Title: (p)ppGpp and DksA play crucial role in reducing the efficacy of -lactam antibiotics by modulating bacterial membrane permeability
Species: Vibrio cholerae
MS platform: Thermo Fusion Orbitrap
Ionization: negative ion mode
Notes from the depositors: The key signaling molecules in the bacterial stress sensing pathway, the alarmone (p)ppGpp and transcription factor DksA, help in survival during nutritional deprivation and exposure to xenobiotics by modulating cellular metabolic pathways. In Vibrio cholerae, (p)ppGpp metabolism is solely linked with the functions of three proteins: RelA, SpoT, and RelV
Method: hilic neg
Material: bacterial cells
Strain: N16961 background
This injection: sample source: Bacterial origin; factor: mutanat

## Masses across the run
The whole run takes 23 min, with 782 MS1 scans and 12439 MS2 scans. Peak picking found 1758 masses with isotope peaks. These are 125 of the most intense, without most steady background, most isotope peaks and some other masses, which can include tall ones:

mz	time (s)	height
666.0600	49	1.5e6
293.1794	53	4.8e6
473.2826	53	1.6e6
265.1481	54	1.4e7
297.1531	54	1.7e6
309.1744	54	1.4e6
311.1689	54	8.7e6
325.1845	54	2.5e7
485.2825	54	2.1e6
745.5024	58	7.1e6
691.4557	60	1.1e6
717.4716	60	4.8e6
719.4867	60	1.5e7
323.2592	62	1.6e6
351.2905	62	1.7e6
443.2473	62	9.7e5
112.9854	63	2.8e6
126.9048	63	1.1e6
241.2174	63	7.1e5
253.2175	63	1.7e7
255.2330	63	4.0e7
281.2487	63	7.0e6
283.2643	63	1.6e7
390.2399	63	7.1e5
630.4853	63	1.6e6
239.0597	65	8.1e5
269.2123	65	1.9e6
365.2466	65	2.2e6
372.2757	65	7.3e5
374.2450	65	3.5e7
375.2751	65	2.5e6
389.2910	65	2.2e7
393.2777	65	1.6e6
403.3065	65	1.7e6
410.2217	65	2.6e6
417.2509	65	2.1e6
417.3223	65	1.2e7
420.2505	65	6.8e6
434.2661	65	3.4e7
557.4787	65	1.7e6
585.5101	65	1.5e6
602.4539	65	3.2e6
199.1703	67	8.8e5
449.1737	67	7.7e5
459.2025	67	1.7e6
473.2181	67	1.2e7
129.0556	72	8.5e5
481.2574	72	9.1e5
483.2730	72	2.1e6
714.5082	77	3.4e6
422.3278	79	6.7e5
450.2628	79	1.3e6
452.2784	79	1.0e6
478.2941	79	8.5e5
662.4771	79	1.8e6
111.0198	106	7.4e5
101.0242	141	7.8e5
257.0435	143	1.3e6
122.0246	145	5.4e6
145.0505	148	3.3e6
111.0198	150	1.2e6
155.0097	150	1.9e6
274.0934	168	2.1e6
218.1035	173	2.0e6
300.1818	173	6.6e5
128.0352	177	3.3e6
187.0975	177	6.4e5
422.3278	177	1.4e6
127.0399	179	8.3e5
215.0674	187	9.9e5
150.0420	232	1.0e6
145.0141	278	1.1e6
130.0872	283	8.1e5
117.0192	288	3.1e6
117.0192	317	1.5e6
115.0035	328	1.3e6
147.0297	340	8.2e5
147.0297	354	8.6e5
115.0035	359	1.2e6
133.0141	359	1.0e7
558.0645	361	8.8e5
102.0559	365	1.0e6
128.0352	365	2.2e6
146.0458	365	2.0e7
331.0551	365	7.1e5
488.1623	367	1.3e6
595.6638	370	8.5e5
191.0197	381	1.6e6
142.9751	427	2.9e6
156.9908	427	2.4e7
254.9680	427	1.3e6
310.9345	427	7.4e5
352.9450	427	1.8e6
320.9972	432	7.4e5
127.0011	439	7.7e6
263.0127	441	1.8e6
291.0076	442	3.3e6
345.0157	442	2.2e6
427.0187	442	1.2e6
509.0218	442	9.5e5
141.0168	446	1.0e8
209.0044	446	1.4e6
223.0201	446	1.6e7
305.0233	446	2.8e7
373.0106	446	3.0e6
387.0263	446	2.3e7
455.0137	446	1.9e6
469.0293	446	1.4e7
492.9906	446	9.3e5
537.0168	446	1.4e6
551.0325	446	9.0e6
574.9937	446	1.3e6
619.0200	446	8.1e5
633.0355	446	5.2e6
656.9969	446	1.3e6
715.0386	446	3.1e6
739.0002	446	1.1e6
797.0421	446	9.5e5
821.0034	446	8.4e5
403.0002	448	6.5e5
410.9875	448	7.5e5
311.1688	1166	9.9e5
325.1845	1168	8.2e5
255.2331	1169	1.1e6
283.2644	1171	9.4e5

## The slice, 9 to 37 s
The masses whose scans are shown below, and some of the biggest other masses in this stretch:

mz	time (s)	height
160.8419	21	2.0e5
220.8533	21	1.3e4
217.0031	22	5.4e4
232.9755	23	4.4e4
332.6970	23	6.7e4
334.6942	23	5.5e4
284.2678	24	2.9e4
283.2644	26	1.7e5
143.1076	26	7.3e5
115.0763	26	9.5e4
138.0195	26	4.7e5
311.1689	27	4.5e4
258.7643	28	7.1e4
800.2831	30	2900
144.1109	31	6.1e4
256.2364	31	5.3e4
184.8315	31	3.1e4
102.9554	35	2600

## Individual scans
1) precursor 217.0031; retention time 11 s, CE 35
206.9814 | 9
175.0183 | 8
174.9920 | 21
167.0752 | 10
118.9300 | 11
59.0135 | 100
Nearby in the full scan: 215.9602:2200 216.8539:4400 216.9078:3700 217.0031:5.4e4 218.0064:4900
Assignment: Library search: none. Formula: undetermined. Losses from the precursor: C2H2O to 174.9920.

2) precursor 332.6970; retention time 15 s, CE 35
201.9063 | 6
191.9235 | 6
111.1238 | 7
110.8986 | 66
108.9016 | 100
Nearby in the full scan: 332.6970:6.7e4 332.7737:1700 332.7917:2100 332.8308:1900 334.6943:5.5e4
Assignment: Likely inorganic or metal-containing ion. This scan alone may not settle the call. (p = 0.78)

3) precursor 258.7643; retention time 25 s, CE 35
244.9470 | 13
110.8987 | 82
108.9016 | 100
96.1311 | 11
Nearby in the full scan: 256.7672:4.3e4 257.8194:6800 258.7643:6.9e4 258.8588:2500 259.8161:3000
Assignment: Likely inorganic or metal-containing ion. (p = 0.65)

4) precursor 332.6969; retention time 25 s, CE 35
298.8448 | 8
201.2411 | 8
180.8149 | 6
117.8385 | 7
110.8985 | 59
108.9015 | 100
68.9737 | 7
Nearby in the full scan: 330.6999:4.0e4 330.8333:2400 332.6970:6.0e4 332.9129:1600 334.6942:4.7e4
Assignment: Likely inorganic or metal-containing ion. (p = 0.65)

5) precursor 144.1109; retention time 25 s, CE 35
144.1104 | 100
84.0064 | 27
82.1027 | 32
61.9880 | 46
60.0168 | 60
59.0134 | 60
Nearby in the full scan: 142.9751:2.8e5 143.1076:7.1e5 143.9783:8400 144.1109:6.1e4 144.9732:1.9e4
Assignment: Ion formula C8H15O2-; adduct and structure open. What was isolated is the M+1 isotope of that ion.

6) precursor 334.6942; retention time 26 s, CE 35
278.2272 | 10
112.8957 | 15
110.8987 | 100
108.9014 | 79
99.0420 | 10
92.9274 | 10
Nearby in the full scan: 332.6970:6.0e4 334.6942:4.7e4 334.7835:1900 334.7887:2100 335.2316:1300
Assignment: Likely inorganic or metal-containing ion. (p = 0.80)

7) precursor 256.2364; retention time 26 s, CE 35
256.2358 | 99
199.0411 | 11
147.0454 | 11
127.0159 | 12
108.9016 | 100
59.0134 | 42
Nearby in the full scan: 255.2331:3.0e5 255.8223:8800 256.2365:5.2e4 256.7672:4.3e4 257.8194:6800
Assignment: Ion formula C16H31O2-; adduct and structure open. What was isolated is the M+1 isotope of that ion. The spectrum may be mixed.

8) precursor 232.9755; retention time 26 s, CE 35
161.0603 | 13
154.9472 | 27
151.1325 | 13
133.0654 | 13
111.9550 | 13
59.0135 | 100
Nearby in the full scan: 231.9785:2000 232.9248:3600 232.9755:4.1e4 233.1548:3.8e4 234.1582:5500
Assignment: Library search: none. Candidate ion formulas, none certain: C7H5O7S- 0.35. The spectrum may be mixed.

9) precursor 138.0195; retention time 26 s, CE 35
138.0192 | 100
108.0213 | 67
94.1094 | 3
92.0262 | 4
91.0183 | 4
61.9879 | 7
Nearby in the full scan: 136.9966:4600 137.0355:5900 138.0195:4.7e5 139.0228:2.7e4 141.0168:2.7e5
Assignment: Ion C6H4NO3-, likely [M-H]- of C6H5NO3; structure open.

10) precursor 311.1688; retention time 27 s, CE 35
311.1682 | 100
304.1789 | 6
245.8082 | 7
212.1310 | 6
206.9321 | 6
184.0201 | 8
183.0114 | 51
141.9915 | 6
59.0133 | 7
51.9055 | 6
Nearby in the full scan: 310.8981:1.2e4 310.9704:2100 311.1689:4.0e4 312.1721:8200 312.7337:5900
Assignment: Best ion formula, uncertain: C17H27O3S-. (p = 0.61).
Possible structures for C17H28O3S [M-H]- (probability): 4-undecan-3-ylbenzenesulfonic acid, CCCCCCCCC(CC)c1ccc(S(=O)(=O)O)cc1, p=16% | 4-undecylbenzenesulfonic acid, CCCCCCCCCCCc1ccc(S(=O)(=O)O)cc1, p=11% | 4-undecan-2-ylbenzenesulfonic acid, CCCCCCCCCC(C)c1ccc(S(=O)(=O)O)cc1, p=4% | C11-LAS, CCCCCCC(CCCC)c1ccc(S(=O)(=O)O)cc1, p=4% | something else, p=65%
Peaks: 311.1682 precursor | 184.0201 C8H8O3S-• | 183.0114 C8H7O3S- | 59.0133 C2H3O2-

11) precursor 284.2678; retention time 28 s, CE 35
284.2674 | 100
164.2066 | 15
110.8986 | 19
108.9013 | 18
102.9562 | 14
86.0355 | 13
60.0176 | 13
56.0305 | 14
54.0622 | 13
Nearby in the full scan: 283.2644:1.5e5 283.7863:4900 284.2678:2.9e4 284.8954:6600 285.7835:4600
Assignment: Best ion formula, uncertain: C18H35O2-. What was isolated is the M+1 isotope of that ion.

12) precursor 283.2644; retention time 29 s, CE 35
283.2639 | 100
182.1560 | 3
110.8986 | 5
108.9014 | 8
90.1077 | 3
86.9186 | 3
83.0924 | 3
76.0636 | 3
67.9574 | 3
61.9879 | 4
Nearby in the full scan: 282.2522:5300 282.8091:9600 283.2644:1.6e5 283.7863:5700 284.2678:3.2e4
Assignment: Best ion formula, uncertain: C18H35O2-.

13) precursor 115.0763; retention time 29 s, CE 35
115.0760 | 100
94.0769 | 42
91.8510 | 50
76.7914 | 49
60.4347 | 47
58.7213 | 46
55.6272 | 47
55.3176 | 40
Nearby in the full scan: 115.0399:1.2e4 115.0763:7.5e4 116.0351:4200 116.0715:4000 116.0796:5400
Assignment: Best ion formula, uncertain: C6H11O2-. This scan alone may not settle the call. Much of the strong signal is not assigned to this ion.

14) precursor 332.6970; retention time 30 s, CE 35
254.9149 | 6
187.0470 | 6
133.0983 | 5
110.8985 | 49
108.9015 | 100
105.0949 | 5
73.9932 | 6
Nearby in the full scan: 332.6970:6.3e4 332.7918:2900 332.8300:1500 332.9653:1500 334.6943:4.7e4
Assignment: Likely inorganic or metal-containing ion. (p = 0.65)

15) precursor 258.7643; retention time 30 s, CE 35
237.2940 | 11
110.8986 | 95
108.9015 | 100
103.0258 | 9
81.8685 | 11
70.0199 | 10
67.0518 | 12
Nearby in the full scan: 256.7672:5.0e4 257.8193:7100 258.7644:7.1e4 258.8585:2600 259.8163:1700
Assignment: Likely inorganic or metal-containing ion. (p = 0.65)

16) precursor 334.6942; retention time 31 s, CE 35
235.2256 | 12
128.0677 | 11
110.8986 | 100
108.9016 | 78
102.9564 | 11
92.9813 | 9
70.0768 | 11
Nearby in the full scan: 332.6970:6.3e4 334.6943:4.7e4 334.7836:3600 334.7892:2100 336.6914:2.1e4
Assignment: Likely inorganic or metal-containing ion. (p = 0.65)

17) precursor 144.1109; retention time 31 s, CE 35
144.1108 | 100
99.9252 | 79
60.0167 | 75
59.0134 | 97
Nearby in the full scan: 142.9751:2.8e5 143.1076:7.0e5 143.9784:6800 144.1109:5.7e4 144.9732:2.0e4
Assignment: Best ion formula, uncertain: C8H15O2-. What was isolated is the M+1 isotope of that ion.

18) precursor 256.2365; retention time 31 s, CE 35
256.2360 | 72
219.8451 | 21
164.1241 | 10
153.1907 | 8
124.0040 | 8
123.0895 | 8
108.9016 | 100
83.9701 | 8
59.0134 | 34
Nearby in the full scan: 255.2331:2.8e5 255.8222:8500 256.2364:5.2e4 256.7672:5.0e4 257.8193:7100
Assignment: Ion formula C16H31O2-; adduct and structure open. What was isolated is the M+1 isotope of that ion. The spectrum may be mixed.

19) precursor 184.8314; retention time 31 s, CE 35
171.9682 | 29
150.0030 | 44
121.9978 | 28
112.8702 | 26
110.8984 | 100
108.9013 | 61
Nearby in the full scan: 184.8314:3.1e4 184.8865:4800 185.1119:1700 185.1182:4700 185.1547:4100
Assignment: Likely inorganic or metal-containing ion. (p = 0.80)

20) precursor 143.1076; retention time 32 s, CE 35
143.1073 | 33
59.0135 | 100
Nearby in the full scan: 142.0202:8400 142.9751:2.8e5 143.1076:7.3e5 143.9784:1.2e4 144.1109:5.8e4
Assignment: Ion C8H15O2-, likely [M-H]- of C8H16O2; structure open. (p = 0.75).
Possible structures for C8H16O2 [M-H]- (probability): Hexyl acetate, CCCCCCOC(C)=O, p=25% | something else, p=75%
Peaks: 143.1073 precursor | 59.0135 C2H3O2- (loss of C6H12)

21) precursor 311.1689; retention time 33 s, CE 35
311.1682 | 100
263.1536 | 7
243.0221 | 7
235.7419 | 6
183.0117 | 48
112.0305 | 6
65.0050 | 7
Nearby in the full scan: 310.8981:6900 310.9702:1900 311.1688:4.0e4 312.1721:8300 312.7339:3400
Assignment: Best ion formula, uncertain: C17H27O3S-. (p = 0.53).
Possible structures for C17H28O3S [M-H]- (probability): C11-LAS, CCCCCCC(CCCC)c1ccc(S(=O)(=O)O)cc1, p=23% | 4-undecan-3-ylbenzenesulfonic acid, CCCCCCCCC(CC)c1ccc(S(=O)(=O)O)cc1, p=6% | 4-undecylbenzenesulfonic acid, CCCCCCCCCCCc1ccc(S(=O)(=O)O)cc1, p=4% | something else, p=67%
Peaks: 311.1682 precursor | 183.0117 C8H7O3S-

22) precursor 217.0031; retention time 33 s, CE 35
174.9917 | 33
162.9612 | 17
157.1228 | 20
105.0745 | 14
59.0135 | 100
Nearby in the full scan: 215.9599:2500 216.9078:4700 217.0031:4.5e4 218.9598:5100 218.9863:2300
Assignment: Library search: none. Formula: undetermined. Losses from the precursor: C2H2O to 174.9917.

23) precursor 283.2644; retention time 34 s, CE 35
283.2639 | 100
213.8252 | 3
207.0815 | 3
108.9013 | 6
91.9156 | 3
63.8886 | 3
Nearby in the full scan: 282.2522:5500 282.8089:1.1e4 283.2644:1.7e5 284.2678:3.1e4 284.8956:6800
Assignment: Best ion formula, uncertain: C18H35O2-.

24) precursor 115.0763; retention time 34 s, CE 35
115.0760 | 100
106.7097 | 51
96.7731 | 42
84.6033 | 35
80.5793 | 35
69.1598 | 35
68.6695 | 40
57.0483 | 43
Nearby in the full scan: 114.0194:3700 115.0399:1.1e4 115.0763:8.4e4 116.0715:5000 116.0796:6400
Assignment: Best ion formula, uncertain: C6H11O2-. This scan alone may not settle the call. Much of the strong signal is not assigned to this ion.

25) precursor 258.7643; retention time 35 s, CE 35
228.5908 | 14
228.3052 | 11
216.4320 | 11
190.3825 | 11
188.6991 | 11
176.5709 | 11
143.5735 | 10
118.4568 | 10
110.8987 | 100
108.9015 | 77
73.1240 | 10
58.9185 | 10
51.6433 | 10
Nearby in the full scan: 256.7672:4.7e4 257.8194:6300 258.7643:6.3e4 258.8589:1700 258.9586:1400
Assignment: Likely inorganic or metal-containing ion. (p = 0.80)

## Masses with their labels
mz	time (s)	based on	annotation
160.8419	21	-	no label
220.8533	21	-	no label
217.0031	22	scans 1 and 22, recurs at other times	no label (perhaps background, or a peak's tail)
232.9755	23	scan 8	no label
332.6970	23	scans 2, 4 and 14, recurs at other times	probably an inorganic or metal-containing ion (perhaps background, or a peak's tail)
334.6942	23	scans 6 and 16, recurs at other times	probably an inorganic or metal-containing ion (perhaps background, or a peak's tail)
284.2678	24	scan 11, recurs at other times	perhaps an isotope peak of C18H35O2- (perhaps background, or a peak's tail)
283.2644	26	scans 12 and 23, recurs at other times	tentatively C18H35O2- (perhaps background, or a peak's tail)
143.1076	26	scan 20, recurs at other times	probably C8H16O2 [M-H]- (perhaps background, or a peak's tail)
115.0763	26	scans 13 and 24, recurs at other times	tentatively C6H11O2- (the spectrum may be mixed) (perhaps background, or a peak's tail)
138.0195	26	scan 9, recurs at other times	probably C6H5NO3 [M-H]- (perhaps background, or a peak's tail)
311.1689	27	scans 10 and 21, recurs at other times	tentatively C17H27O3S- (perhaps background, or a peak's tail)
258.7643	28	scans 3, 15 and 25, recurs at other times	probably an inorganic or metal-containing ion (perhaps background, or a peak's tail)
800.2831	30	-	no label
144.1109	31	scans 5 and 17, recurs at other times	perhaps an isotope peak of C8H15O2- (perhaps background, or a peak's tail)
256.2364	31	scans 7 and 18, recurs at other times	perhaps an isotope peak of C16H31O2- (perhaps background, or a peak's tail)
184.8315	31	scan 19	probably an inorganic or metal-containing ion
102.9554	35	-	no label